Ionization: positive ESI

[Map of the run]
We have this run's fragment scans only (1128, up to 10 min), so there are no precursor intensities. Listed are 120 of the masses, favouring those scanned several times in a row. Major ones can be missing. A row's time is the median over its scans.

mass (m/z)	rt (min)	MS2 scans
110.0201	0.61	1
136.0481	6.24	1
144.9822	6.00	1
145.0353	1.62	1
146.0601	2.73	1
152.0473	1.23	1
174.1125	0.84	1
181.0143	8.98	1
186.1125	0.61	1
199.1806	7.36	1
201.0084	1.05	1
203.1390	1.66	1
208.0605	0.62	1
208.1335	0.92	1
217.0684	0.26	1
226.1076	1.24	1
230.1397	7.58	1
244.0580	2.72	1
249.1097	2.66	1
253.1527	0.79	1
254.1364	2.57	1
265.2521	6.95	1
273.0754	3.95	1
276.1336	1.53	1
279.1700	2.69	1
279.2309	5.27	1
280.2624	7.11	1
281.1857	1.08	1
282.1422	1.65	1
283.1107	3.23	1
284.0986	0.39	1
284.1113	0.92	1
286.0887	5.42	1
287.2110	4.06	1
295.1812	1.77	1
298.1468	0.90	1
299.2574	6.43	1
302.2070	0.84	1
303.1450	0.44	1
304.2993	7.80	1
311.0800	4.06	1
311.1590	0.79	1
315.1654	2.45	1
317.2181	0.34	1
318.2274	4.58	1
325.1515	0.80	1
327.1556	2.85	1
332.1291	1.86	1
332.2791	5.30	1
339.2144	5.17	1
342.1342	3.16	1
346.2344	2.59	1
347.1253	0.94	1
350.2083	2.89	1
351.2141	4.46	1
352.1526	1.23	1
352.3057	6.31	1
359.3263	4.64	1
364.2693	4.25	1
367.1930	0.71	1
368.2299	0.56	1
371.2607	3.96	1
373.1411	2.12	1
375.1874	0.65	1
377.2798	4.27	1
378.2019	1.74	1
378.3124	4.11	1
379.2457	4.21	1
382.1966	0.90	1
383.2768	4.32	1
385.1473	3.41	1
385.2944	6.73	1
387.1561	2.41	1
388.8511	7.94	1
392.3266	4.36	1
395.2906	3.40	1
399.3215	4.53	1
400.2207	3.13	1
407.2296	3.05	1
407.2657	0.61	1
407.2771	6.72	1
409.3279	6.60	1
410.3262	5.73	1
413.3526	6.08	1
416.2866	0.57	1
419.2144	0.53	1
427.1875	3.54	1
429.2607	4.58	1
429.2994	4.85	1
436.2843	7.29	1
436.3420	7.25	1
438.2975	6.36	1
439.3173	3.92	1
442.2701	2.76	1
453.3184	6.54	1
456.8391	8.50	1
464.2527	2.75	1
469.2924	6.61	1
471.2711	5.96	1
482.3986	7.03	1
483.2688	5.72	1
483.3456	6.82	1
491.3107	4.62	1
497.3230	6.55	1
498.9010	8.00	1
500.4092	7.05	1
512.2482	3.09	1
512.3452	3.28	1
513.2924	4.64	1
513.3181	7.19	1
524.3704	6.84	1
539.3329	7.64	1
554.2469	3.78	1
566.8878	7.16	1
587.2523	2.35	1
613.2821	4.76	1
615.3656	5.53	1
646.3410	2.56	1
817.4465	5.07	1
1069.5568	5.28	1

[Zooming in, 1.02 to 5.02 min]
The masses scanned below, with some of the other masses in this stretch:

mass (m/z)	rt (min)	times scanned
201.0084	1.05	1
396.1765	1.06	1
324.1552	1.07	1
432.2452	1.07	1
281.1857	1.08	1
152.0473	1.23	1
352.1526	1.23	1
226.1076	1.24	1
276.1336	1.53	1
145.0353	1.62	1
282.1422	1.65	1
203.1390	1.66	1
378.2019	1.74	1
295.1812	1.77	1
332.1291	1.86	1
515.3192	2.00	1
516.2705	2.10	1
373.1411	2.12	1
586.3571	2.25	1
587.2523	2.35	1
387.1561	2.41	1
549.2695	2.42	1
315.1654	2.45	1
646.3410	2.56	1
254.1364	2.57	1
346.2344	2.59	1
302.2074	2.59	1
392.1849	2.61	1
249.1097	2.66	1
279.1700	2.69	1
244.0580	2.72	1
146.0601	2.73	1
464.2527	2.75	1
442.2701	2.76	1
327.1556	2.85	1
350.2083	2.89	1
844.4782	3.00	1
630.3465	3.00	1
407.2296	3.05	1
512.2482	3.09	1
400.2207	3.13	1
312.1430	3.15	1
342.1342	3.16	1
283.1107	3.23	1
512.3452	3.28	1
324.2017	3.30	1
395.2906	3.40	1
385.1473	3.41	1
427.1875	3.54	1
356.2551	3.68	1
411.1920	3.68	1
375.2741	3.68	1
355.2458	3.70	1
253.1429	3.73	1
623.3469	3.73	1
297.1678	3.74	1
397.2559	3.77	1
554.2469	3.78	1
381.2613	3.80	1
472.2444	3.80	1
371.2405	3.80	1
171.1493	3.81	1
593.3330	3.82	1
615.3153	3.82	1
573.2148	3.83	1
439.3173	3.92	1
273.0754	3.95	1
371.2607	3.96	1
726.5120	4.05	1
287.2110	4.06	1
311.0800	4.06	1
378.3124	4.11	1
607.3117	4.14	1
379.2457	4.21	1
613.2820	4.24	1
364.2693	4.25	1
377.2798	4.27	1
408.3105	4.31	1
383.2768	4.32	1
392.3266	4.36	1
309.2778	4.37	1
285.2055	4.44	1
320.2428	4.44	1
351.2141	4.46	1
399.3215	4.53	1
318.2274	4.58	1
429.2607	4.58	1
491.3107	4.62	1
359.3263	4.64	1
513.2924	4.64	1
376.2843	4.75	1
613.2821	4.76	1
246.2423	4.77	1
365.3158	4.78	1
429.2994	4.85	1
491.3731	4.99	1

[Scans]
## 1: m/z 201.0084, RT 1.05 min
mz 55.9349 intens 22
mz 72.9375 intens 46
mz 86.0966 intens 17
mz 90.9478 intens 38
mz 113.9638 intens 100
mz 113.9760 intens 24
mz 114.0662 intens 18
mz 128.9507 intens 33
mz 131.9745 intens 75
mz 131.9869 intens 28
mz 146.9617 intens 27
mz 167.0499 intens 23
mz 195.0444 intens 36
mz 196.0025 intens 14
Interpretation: Likely inorganic or metal-containing ion. Confidence 0.80.

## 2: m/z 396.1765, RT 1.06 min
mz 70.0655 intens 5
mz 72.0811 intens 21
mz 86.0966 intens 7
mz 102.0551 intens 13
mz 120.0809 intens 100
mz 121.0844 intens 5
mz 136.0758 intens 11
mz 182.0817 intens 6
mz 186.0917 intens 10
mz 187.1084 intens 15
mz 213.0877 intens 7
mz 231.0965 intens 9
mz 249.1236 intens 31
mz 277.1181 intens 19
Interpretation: Tentatively Phe-Glu-Thr, CC(O)C(NC(=O)C(CCC(=O)O)NC(=O)C(N)Cc1ccccc1)C(=O)O or a related isomer (C18H25N3O7, [M+H]+). Confidence 0.52.
Fragment ions: 70.0655 = C4H8N+ | 72.0811 = C4H10N+ | 86.0966 = C5H12N+ | 102.0551 = C4H8NO2+ | 120.0809 = C8H10N+ | 136.0758 = C8H10NO+ | 182.0817 = C9H12NO3+ | 186.0917 = C12H12NO+ | 187.1084 = C8H15N2O3+ | 213.0877 = C9H13N2O4+ | 249.1236 = C13H17N2O3+ | 277.1181 = C14H17N2O4+
Chance of each structure for C18H25N3O7 [M+H]+: 0.40 Phe-Glu-Thr, CC(O)C(NC(=O)C(CCC(=O)O)NC(=O)C(N)Cc1ccccc1)C(=O)O | 0.20 Glu-Phe-Thr, CC(O)C(NC(=O)C(Cc1ccccc1)NC(=O)C(N)CCC(=O)O)C(=O)O | 0.40 none of these

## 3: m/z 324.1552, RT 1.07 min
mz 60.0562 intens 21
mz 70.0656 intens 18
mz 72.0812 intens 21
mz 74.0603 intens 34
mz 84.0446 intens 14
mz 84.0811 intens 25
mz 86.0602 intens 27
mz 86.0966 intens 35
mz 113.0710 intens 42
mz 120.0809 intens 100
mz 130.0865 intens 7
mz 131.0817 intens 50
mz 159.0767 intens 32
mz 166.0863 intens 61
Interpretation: Likely Ala-Ser-Phe, CC(N)C(=O)NC(CO)C(=O)NC(Cc1ccccc1)C(=O)O or a close isomer (C15H21N3O5, [M+H]+). Confidence 0.74. Class: Polypeptides.
Fragment ions: 70.0656 = C4H8N+ | 72.0812 = C4H10N+ | 74.0603 = C3H8NO+ | 84.0446 = C4H6NO+ | 84.0811 = C5H10N+ | 86.0602 = C4H8NO+ | 86.0966 = C5H12N+ | 113.0710 = C5H9N2O+ | 120.0809 = C8H10N+ | 130.0865 = C6H12NO2+ | 131.0817 = C5H11N2O2+ | 159.0767 = C6H11N2O3+ | 166.0863 = C9H12NO2+

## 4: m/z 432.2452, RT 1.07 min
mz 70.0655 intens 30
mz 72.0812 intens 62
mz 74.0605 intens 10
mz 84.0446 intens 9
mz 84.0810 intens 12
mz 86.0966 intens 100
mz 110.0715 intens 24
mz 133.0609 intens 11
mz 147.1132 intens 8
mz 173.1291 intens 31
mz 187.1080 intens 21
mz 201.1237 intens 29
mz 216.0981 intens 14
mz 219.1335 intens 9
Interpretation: Likely formula C18H33N5O7 ([M+H]+, ion C18H34N5O7+). A better scan would help confirm this. Confidence 0.77.
Fragment ions: 70.0655 = C4H8N+ | 72.0812 = C4H10N+ | 74.0605 = C3H8NO+ | 84.0446 = C4H6NO+ | 84.0810 = C5H10N+ | 86.0966 = C5H12N+ | 110.0715 = C5H8N3+ | 133.0609 = C4H9N2O3+ | 147.1132 = C6H15N2O2+ | 173.1291 = C8H17N2O2+ | 187.1080 = C8H15N2O3+ | 201.1237 = C9H17N2O3+ | 216.0981 = C8H14N3O4+ | 219.1335 = C9H19N2O4+

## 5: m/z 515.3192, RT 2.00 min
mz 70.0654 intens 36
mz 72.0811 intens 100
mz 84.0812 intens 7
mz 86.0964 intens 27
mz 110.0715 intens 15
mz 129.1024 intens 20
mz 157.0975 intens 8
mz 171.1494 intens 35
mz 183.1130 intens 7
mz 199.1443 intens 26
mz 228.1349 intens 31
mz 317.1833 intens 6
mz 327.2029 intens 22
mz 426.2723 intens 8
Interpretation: Likely formula C23H42N6O7 ([M+H]+, ion C23H43N6O7+). Confidence 0.82. Class: Carboxylic acids and derivatives.
Fragment ions: 70.0654 = C4H8N+ | 72.0811 = C4H10N+ | 84.0812 = C5H10N+ | 86.0964 = C5H12N+ | 110.0715 = C5H8N3+ | 129.1024 = C6H13N2O+ | 157.0975 = C7H13N2O2+ | 171.1494 = C9H19N2O+ | 183.1130 = C9H15N2O2+ | 199.1443 = C10H19N2O2+ | 228.1349 = C10H18N3O3+ | 327.2029 = C15H27N4O4+ | 426.2723 = C20H36N5O5+ (C3H7NO2 lost)
Chance of each structure for C23H42N6O7 [M+H]+: 0.13 CC(NC(=O)C(NC(=O)C(C)NC(=O)CNC(=O)C(NC(=O)C(N)C(C)C)C(C)C)C(C)C)C(=O)O (in silico) | 0.87 none of these

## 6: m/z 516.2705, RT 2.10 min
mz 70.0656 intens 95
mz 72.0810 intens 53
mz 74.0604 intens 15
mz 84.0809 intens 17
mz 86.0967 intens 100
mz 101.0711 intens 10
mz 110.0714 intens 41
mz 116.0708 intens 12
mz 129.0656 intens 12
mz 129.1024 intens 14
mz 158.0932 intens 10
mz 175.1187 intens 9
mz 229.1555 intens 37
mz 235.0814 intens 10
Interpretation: Small ions: 129.1024 C6H13N2O+, 129.0656 C5H9N2O2+, 116.0708 C5H10NO2+, 110.0714 C5H8N3+, 101.0711 C4H9N2O+, 86.0967 C5H12N+, 84.0809 C5H10N+, 74.0604 C3H8NO+, 72.0810 C4H10N+, 70.0656 C4H8N+. Candidate ion formulas, none certain: C27H38N3O7+ 0.31.

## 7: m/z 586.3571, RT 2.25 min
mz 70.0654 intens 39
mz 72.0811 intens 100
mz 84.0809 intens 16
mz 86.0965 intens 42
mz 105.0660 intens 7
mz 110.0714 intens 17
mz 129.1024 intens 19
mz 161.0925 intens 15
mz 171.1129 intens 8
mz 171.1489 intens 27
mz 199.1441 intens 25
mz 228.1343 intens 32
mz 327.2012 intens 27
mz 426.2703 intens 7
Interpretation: Ion formula probably C26H48N7O8+. Confidence 0.71.
Fragment ions: 70.0654 = C4H8N+ | 72.0811 = C4H10N+ | 84.0809 = C5H10N+ | 86.0965 = C5H12N+ | 105.0660 = C3H9N2O2+ | 110.0714 = C5H8N3+ | 129.1024 = C6H13N2O+ | 161.0925 = C6H13N2O3+ | 171.1129 = C8H15N2O2+ | 171.1489 = C9H19N2O+ | 199.1441 = C10H19N2O2+ | 228.1343 = C10H18N3O3+ | 327.2012 = C14H31O8+ | 426.2703 = C20H36N5O5+

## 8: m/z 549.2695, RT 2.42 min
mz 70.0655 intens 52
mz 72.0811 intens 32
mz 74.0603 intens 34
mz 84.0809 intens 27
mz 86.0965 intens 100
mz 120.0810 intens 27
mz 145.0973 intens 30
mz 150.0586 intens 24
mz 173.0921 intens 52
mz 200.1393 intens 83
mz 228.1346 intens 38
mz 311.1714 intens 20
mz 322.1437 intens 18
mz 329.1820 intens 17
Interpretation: Small ions: 173.0921 C7H13N2O3+, 145.0973 C6H13N2O2+, 120.0810 C8H10N+, 86.0965 C5H12N+, 84.0809 C5H10N+, 74.0603 C3H8NO+, 72.0811 C4H10N+, 70.0655 C4H8N+.

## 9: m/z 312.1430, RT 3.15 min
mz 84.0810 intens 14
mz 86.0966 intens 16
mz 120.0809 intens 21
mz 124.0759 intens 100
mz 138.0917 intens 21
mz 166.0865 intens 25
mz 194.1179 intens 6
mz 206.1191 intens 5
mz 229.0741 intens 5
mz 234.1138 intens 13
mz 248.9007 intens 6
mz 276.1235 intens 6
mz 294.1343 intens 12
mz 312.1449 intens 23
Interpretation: Likely formula C15H21NO6 ([M+H]+, ion C15H22NO6+). Confidence 0.72.
Fragment ions: 84.0810 = C5H10N+ | 86.0966 = C5H12N+ | 120.0809 = C8H10N+ | 124.0759 = C7H10NO+ | 138.0917 = C8H12NO+ | 166.0865 = C9H12NO2+ | 194.1179 = C11H16NO2+ | 276.1235 = C15H18NO4+ (2 H2O lost) | 294.1343 = C15H20NO5+ (H2O lost) | 312.1449 = precursor

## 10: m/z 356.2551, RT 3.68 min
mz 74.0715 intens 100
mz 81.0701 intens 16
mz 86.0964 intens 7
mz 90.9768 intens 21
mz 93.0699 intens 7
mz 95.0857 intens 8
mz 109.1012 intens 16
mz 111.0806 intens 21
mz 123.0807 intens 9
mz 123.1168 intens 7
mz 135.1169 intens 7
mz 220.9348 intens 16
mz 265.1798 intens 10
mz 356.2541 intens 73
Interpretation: Ion formula probably C18H34N3O4+. A better scan would help confirm this. Confidence 0.58.
Fragment ions: 81.0701 = C6H9+ | 86.0964 = C5H12N+ | 93.0699 = C7H9+ | 95.0857 = C7H11+ | 109.1012 = C8H13+ | 111.0806 = C7H11O+ | 123.0807 = C8H11O+ | 123.1168 = C9H15+ | 135.1169 = C10H15+ | 265.1798 = C16H25O3+ (C2H9N3O lost) | 356.2541 = precursor

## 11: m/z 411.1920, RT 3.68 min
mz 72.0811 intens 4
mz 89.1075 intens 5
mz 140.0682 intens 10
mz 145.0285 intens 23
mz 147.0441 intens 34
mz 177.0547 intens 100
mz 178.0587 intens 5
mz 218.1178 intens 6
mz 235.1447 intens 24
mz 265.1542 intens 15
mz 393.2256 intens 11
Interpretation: [M+H]+ of C23H26N2O5; best candidate, uncertain: COc1cc(C=CC(=O)NCCCCNC(=O)C=Cc2ccc(O)cc2)ccc1O. Confidence 0.69. Class: Cinnamic acids and derivatives.
Fragment ions: 72.0811 = C4H10N+ | 89.1075 = C4H13N2+ | 145.0285 = C9H5O2+ | 147.0441 = C9H7O2+ | 177.0547 = C10H9O3+ | 218.1178 = C13H16NO2+ | 235.1447 = C13H19N2O2+ | 265.1542 = C14H21N2O3+
Chance of each structure for C23H26N2O5 [M+H]+: 0.69 COc1cc(C=CC(=O)NCCCCNC(=O)C=Cc2ccc(O)cc2)ccc1O | 0.04 Coumaroyl feruloylputrescine, COc1cc(C=CC(=O)N(CCCCN)C(=O)C=Cc2ccc(O)cc2)ccc1O | 0.27 none of these

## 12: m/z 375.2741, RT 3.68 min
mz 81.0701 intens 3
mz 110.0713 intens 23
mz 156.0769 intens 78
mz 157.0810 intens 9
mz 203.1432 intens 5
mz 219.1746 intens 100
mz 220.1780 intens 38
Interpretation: Ion formula probably C20H39O6+. A better scan would help confirm this. Much of the strong signal is not assigned to this ion.

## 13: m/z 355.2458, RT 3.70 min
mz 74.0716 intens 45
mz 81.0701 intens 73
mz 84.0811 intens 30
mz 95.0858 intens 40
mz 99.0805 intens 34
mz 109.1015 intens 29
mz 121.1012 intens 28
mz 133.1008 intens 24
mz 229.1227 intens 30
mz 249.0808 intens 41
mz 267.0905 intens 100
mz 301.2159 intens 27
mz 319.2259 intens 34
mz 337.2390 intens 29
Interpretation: Mass differences fit 2 H2O to 319.2259. Small ions: 133.1008 C10H13+, 121.1012 C9H13+, 109.1015 C8H13+, 99.0805 C6H11O+, 95.0858 C7H11+, 84.0811 C5H10N+, 81.0701 C6H9+, 74.0716 C2H8N3+.

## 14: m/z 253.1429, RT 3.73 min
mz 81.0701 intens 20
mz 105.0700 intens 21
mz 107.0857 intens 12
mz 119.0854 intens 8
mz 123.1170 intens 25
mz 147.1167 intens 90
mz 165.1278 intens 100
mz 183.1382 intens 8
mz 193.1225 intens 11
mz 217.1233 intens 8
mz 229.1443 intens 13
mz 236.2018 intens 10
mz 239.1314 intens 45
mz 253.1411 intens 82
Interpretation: Mass differences fit C2H4O2 to 193.1225, C6H10O4 to 107.0857. Small ions: 165.1278 C11H17O+, 147.1167 C11H15+, 123.1170 C9H15+, 119.0854 C9H11+, 107.0857 C8H11+, 105.0700 C8H9+, 81.0701 C6H9+.

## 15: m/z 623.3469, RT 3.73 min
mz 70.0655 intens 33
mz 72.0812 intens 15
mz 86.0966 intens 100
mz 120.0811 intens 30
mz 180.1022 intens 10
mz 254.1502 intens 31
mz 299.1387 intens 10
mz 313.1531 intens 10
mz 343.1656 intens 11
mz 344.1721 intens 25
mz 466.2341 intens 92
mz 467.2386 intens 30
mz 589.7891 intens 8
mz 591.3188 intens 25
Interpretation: Ion formula probably C34H47N4O7+. A better scan would help confirm this. Confidence 0.69.
Fragment ions: 70.0655 = C4H8N+ | 72.0812 = C4H10N+ | 86.0966 = C5H12N+ | 120.0811 = C8H10N+ | 180.1022 = C10H14NO2+ | 254.1502 = C12H20N3O3+ | 299.1387 = C17H19N2O3+ | 313.1531 = C15H23NO6+• | 343.1656 = C19H23N2O4+ | 344.1721 = C16H26NO7+ | 466.2341 = C26H32N3O5+ | 591.3188 = C33H43N4O6+ (CH4O lost)

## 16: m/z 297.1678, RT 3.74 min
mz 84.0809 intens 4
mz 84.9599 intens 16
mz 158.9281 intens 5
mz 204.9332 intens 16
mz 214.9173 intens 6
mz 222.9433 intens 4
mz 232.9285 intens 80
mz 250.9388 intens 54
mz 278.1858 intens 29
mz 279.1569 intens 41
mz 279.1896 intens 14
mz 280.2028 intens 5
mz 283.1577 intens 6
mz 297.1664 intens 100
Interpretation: Likely inorganic or metal-containing ion. Confidence 0.80.

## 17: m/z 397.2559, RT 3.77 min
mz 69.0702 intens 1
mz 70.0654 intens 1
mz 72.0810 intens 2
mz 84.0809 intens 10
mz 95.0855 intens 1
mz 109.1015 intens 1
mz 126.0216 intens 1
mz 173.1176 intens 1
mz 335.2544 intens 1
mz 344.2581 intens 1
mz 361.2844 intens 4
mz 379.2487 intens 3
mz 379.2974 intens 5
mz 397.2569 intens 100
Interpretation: Small ions: 173.1176 C9H17O3+, 109.1015 C8H13+, 95.0855 C7H11+, 84.0809 C5H10N+, 72.0810 C4H10N+, 70.0654 C4H8N+, 69.0702 C5H9+.

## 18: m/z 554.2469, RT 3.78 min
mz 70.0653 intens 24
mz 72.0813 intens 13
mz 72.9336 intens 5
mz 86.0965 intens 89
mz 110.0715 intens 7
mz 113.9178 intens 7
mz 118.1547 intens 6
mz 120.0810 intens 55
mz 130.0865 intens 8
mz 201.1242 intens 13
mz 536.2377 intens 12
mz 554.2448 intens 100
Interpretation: Mass differences fit H2O to 536.2377. Small ions: 130.0865 C6H12NO2+, 120.0810 C8H10N+, 110.0715 C5H8N3+, 86.0965 C5H12N+, 72.0813 C4H10N+, 70.0653 C4H8N+. Candidate ion formulas, none certain: C27H37N3NaO8+ 0.31.

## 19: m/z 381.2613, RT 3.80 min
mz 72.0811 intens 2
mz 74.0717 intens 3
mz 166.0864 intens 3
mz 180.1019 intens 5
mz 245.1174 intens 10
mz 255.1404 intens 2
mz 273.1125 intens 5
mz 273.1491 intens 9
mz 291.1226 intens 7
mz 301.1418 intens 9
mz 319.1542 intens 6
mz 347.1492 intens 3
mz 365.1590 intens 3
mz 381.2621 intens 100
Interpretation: Composition C20H38NaO5+; not identified further. This ion alone may not settle the call.

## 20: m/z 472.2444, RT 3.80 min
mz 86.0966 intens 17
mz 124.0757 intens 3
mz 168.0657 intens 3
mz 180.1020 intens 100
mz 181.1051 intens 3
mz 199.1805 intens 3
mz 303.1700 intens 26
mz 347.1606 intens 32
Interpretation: Ion formula probably C25H34N3O6+. This ion alone may not settle the call. Confidence 0.71.
Fragment ions: 86.0966 = C5H12N+ | 180.1020 = C10H14NO2+ | 303.1700 = C17H23N2O3+ | 347.1606 = C18H23N2O5+

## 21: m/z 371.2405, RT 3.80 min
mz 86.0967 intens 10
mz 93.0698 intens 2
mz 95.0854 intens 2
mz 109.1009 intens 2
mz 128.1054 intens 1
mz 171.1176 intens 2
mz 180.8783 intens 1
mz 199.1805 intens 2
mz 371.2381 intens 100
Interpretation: Small ions: 171.1176 C13H15+, 109.1009 C8H13+, 95.0854 C7H11+, 93.0698 C7H9+, 86.0967 C5H12N+.

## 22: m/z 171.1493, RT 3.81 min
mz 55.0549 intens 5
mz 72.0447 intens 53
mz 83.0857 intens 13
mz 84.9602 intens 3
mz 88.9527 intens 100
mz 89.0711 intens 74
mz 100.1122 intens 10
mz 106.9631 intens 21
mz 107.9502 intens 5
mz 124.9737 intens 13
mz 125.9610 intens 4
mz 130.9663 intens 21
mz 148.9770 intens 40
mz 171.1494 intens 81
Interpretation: Likely formula C9H18N2O ([M+H]+, ion C9H19N2O+).

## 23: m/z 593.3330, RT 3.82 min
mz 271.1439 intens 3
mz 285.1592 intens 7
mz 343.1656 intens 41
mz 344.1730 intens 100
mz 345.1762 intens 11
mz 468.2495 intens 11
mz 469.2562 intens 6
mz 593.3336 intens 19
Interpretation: Likely formula C33H44N4O6 ([M+H]+, ion C33H45N4O6+). Confidence 0.74. Class: Tetrapyrroles and derivatives.
Fragment ions: 285.1592 = C17H21N2O2+ | 343.1656 = C19H23N2O4+ | 344.1730 = C19H24N2O4+• | 468.2495 = C26H34N3O5+ | 593.3336 = precursor
Chance of each structure for C33H44N4O6 [M+H]+: 0.16 CCC1=C(C)C(Cc2[nH]c(C=C3N=C(CC4NC(=O)C(C)C4CC)C(C)=C3CCC(=O)O)c(CCC(=O)O)c2C)NC1=O (in silico) | 0.84 none of these

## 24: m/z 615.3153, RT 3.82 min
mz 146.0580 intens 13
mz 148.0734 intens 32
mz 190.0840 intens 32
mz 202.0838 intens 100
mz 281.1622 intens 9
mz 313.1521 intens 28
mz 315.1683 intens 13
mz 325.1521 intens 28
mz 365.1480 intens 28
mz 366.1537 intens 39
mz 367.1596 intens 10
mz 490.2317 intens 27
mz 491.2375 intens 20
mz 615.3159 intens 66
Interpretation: Elutes with scan 23, and together they fit one molecule, C33H44N4O6, as [M+H]+ there and [M+Na]+ here. [M+Na]+ of C33H44N4O6; best candidate, uncertain: Urobilinogen, CCC1=C(C)C(Cc2[nH]c(Cc3[nH]c(CC4NC(=O)C(C)=C4CC)c(C)c3CCC(=O)O)c(CCC(=O)O)c2C)NC1=O. Confidence 0.64.
Fragment ions: 146.0580 = C7H9NNaO+ | 148.0734 = C7H11NNaO+ | 190.0840 = C9H13NNaO2+ | 202.0838 = C10H13NNaO2+ | 315.1683 = C16H24N2NaO3+ | 365.1480 = C19H22N2NaO4+ | 490.2317 = C26H33N3NaO5+ | 491.2375 = C26H34N3NaO5+• | 615.3159 = precursor
Chance of each structure for C33H44N4O6 [M+Na]+: 0.64 Urobilinogen, CCC1=C(C)C(Cc2[nH]c(Cc3[nH]c(CC4NC(=O)C(C)=C4CC)c(C)c3CCC(=O)O)c(CCC(=O)O)c2C)NC1=O | 0.04 CCC1=C(C)C(Cc2[nH]c(Cc3[nH]c(CC4NC(=O)C(CC)=C4C)c(C)c3CCC(=O)O)c(CCC(=O)O)c2C)NC1=O | 0.32 none of these

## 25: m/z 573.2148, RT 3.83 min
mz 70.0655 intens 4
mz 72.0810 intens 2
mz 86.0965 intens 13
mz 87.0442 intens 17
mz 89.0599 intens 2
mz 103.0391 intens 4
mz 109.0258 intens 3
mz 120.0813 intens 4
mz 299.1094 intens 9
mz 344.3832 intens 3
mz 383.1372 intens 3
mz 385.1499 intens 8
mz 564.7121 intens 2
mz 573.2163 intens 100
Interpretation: Small ions: 120.0813 C8H10N+, 103.0391 C4H7O3+, 89.0599 C4H9O2+, 87.0442 C4H7O2+, 86.0965 C5H12N+, 72.0810 C4H10N+, 70.0655 C4H8N+.

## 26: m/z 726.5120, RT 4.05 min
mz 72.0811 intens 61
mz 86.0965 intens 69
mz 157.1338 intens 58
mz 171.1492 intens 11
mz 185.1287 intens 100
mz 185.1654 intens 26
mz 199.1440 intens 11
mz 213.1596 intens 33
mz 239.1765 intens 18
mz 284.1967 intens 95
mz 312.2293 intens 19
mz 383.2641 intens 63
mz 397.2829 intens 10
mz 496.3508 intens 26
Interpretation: Likely formula C36H67N7O8 ([M+H]+, ion C36H68N7O8+). Confidence 0.97.
Fragment ions: 72.0811 = C4H10N+ | 86.0965 = C5H12N+ | 157.1338 = C8H17N2O+ | 171.1492 = C9H19N2O+ | 185.1287 = C9H17N2O2+ | 185.1654 = C10H21N2O+ | 199.1440 = C10H19N2O2+ | 213.1596 = C11H21N2O2+ | 239.1765 = C13H23N2O2+ | 284.1967 = C14H26N3O3+ | 312.2293 = C16H30N3O3+ | 496.3508 = C25H46N5O5+

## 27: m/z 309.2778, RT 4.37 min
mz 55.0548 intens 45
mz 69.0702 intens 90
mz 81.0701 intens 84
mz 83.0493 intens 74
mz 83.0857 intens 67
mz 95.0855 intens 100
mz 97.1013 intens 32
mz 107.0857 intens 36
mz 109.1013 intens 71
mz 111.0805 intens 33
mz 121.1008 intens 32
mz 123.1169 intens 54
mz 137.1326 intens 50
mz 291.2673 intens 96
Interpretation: Composition C20H37O2+; not identified further. Confidence 1.00.
Fragment ions: 55.0548 = C4H7+ | 69.0702 = C5H9+ | 81.0701 = C6H9+ | 83.0493 = C5H7O+ | 83.0857 = C6H11+ | 95.0855 = C7H11+ | 97.1013 = C7H13+ | 107.0857 = C8H11+ | 109.1013 = C8H13+ | 111.0805 = C7H11O+ | 121.1008 = C9H13+ | 123.1169 = C9H15+ | 137.1326 = C10H17+ | 291.2673 = C20H35O+ (H2O lost)

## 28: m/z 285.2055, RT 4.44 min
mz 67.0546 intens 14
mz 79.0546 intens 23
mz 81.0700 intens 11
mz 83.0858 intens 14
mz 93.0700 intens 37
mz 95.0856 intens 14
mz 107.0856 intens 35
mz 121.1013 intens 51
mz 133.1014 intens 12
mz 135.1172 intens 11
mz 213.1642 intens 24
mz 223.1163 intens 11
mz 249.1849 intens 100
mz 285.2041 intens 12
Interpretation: Composition C16H29O4+; not identified further. Confidence 1.00.
Fragment ions: 67.0546 = C5H7+ | 79.0546 = C6H7+ | 81.0700 = C6H9+ | 83.0858 = C6H11+ | 93.0700 = C7H9+ | 95.0856 = C7H11+ | 107.0856 = C8H11+ | 121.1013 = C9H13+ | 133.1014 = C10H13+ | 135.1172 = C10H15+ | 213.1642 = C16H21+ | 249.1849 = C16H25O2+ (2 H2O lost) | 285.2041 = precursor

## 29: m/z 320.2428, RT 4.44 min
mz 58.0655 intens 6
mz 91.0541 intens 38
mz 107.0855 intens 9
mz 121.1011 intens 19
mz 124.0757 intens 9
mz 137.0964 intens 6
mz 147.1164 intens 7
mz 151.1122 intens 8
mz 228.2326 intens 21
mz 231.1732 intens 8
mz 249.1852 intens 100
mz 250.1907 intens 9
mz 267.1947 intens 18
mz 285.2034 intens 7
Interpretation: Composition C16H34NO5+; not identified further. Confidence 0.99.
Fragment ions: 91.0541 = C7H7+ | 107.0855 = C8H11+ | 121.1011 = C9H13+ | 137.0964 = C9H13O+ | 147.1164 = C11H15+ | 151.1122 = C10H15O+ | 228.2326 = C14H30NO+ (C2H4O4 lost) | 249.1852 = C16H25O2+ | 267.1947 = C16H27O3+ (2 H2O + NH3 lost)

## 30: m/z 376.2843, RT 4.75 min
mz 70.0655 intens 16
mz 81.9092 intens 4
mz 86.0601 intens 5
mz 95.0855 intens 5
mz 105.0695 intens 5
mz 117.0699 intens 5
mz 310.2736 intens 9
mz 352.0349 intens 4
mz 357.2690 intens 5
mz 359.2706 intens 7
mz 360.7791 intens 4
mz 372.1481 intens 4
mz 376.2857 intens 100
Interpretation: Composition C23H38NO3+; not identified further. Confidence 0.91.
Fragment ions: 70.0655 = C4H8N+ | 86.0601 = C4H8NO+ | 95.0855 = C7H11+ | 105.0695 = C8H9+ | 117.0699 = C9H9+ | 310.2736 = C19H36NO2+ (C4H2O lost) | 376.2857 = precursor

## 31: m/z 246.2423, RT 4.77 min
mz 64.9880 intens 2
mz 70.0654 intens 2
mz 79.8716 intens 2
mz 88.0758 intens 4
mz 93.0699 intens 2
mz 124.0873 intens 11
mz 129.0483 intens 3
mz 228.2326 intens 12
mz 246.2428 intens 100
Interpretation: Composition C14H32NO2+; not identified further. Confidence 0.99. Class: Fatty Acyls.
Fragment ions: 93.0699 = C7H9+ | 228.2326 = C14H30NO+ (H2O lost) | 246.2428 = precursor

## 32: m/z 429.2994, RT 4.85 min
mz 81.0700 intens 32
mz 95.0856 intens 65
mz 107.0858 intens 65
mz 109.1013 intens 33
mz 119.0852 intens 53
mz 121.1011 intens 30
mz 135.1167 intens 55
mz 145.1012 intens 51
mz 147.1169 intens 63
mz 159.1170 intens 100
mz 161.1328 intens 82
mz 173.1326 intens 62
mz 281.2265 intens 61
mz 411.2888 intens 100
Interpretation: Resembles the [M+H-2H2O]+ spectrum of Muricholic acid (CC(CCC(=O)O)C1CCC2C3C(O)C(O)C4CC(O)CCC4(C)C3CCC12C, m/z 373.2737); the precursor differs by +C3H4O. Ion formula C27H41O4+. The formula is firmer than the structure.
Fragment ions: 81.0700 = C6H9+ | 95.0856 = C7H11+ | 107.0858 = C8H11+ | 109.1013 = C8H13+ | 119.0852 = C9H11+ | 121.1011 = C9H13+ | 135.1167 = C10H15+ | 145.1012 = C11H13+ | 147.1169 = C11H15+ | 159.1170 = C12H15+ | 161.1328 = C12H17+ | 173.1326 = C13H17+ | 411.2888 = C27H39O3+ (H2O lost)

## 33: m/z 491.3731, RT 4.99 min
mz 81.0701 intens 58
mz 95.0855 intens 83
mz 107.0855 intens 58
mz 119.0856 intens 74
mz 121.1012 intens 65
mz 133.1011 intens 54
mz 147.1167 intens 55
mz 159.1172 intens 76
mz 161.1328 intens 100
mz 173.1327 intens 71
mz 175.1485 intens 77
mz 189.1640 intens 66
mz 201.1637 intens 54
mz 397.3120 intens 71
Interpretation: Composition C30H51O5+; not identified further. Confidence 1.00. Class: Prenol lipids.
Fragment ions: 81.0701 = C6H9+ | 95.0855 = C7H11+ | 107.0855 = C8H11+ | 119.0856 = C9H11+ | 121.1012 = C9H13+ | 133.1011 = C10H13+ | 147.1167 = C11H15+ | 159.1172 = C12H15+ | 161.1328 = C12H17+ | 173.1327 = C13H17+ | 175.1485 = C13H19+ | 189.1640 = C14H21+ | 201.1637 = C15H21+ | 397.3120 = C27H41O2+

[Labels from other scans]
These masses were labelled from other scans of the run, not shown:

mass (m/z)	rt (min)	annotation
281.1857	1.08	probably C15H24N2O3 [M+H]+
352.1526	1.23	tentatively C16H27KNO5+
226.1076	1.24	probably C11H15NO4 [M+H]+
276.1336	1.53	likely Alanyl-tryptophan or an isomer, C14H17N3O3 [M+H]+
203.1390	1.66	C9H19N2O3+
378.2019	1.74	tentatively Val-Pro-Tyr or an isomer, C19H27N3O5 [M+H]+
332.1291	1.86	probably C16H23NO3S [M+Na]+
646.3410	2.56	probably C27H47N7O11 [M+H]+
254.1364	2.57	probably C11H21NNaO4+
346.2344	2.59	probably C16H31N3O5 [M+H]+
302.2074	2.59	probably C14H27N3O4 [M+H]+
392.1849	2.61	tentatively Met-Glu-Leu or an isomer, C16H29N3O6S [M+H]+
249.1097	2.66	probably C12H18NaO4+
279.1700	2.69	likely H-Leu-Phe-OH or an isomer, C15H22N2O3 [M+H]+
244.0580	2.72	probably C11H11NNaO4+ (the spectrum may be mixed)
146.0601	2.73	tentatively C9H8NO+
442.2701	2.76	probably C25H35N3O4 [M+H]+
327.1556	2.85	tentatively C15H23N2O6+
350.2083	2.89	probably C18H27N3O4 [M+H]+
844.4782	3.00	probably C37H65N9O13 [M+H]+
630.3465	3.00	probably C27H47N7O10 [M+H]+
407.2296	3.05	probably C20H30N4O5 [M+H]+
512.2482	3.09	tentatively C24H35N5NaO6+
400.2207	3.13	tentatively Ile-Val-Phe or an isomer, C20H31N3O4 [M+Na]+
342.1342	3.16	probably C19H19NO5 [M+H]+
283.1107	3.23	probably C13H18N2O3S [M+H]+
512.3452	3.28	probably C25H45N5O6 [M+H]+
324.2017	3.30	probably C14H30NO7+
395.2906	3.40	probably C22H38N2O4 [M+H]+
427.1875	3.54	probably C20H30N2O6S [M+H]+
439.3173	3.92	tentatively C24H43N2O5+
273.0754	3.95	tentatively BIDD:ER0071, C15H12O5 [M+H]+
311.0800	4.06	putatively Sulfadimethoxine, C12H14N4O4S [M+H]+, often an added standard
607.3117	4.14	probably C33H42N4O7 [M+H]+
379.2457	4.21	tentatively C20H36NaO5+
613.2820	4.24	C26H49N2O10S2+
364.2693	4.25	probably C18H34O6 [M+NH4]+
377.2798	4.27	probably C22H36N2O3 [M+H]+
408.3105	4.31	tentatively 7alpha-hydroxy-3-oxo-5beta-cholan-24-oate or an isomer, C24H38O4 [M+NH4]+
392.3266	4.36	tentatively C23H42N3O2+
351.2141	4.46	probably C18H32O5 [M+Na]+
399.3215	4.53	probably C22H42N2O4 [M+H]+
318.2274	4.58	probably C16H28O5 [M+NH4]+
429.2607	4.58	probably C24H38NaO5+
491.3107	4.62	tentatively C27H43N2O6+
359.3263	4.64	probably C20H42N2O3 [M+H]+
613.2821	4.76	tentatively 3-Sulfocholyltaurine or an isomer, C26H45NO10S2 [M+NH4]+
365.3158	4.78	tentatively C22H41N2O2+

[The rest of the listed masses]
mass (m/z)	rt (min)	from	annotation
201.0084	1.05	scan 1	probably an inorganic or metal-containing ion
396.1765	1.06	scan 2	tentatively Phe-Glu-Thr or an isomer, C18H25N3O7 [M+H]+
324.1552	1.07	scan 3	likely Ala-Ser-Phe or an isomer, C15H21N3O5 [M+H]+
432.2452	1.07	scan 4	probably C18H33N5O7 [M+H]+
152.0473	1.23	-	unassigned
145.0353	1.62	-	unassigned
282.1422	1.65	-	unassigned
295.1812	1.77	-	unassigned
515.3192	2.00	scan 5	probably C23H42N6O7 [M+H]+
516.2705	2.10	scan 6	unassigned
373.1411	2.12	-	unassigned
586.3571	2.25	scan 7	tentatively C26H48N7O8+
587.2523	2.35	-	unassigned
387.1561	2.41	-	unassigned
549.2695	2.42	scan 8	unassigned
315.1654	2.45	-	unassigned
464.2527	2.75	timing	probably [M+Na]+ of the molecule that gives 442.2701 (C25H35N3O4)
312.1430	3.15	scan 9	probably C15H21NO6 [M+H]+
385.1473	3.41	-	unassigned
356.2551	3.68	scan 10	tentatively C18H34N3O4+
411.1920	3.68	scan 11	tentatively COc1cc(C=CC(=O)NCCCCNC(=O)C=Cc2ccc(O)cc2)ccc1O, C23H26N2O5 [M+H]+
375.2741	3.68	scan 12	tentatively C20H39O6+ (the spectrum may be mixed)
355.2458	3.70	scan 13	unassigned
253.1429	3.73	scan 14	unassigned
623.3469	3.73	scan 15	tentatively C34H47N4O7+
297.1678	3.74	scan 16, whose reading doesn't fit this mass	unassigned
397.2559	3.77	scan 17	unassigned
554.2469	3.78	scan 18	unassigned
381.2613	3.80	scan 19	probably C20H38NaO5+
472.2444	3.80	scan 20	tentatively C25H34N3O6+
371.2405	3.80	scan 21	unassigned
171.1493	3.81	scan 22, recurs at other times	probably C9H18N2O [M+H]+ (perhaps background, or a peak's tail)
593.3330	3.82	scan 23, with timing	probably [M+H]+ of the molecule that gives 615.3153 (tentatively Urobilinogen)
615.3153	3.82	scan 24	tentatively Urobilinogen, C33H44N4O6 [M+Na]+
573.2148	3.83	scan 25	unassigned
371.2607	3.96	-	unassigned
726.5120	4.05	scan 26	probably C36H67N7O8 [M+H]+
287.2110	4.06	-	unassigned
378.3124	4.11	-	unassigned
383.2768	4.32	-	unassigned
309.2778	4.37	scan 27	C20H37O2+
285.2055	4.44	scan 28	C16H29O4+
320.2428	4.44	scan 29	C16H34NO5+
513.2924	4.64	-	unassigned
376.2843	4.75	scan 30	C23H38NO3+
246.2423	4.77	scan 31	C14H32NO2+
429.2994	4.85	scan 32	C27H41O4+
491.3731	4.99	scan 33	C30H51O5+

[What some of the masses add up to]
- At 2.76 min, 2 masses probably come from one molecule, C25H35N3O4: 442.2701 [M+H]+ and 464.2527 [M+Na]+.
- At 3.82 min, 2 masses probably come from one molecule, tentatively Urobilinogen (C33H44N4O6): 615.3153 [M+Na]+ and 593.3330 [M+H]+.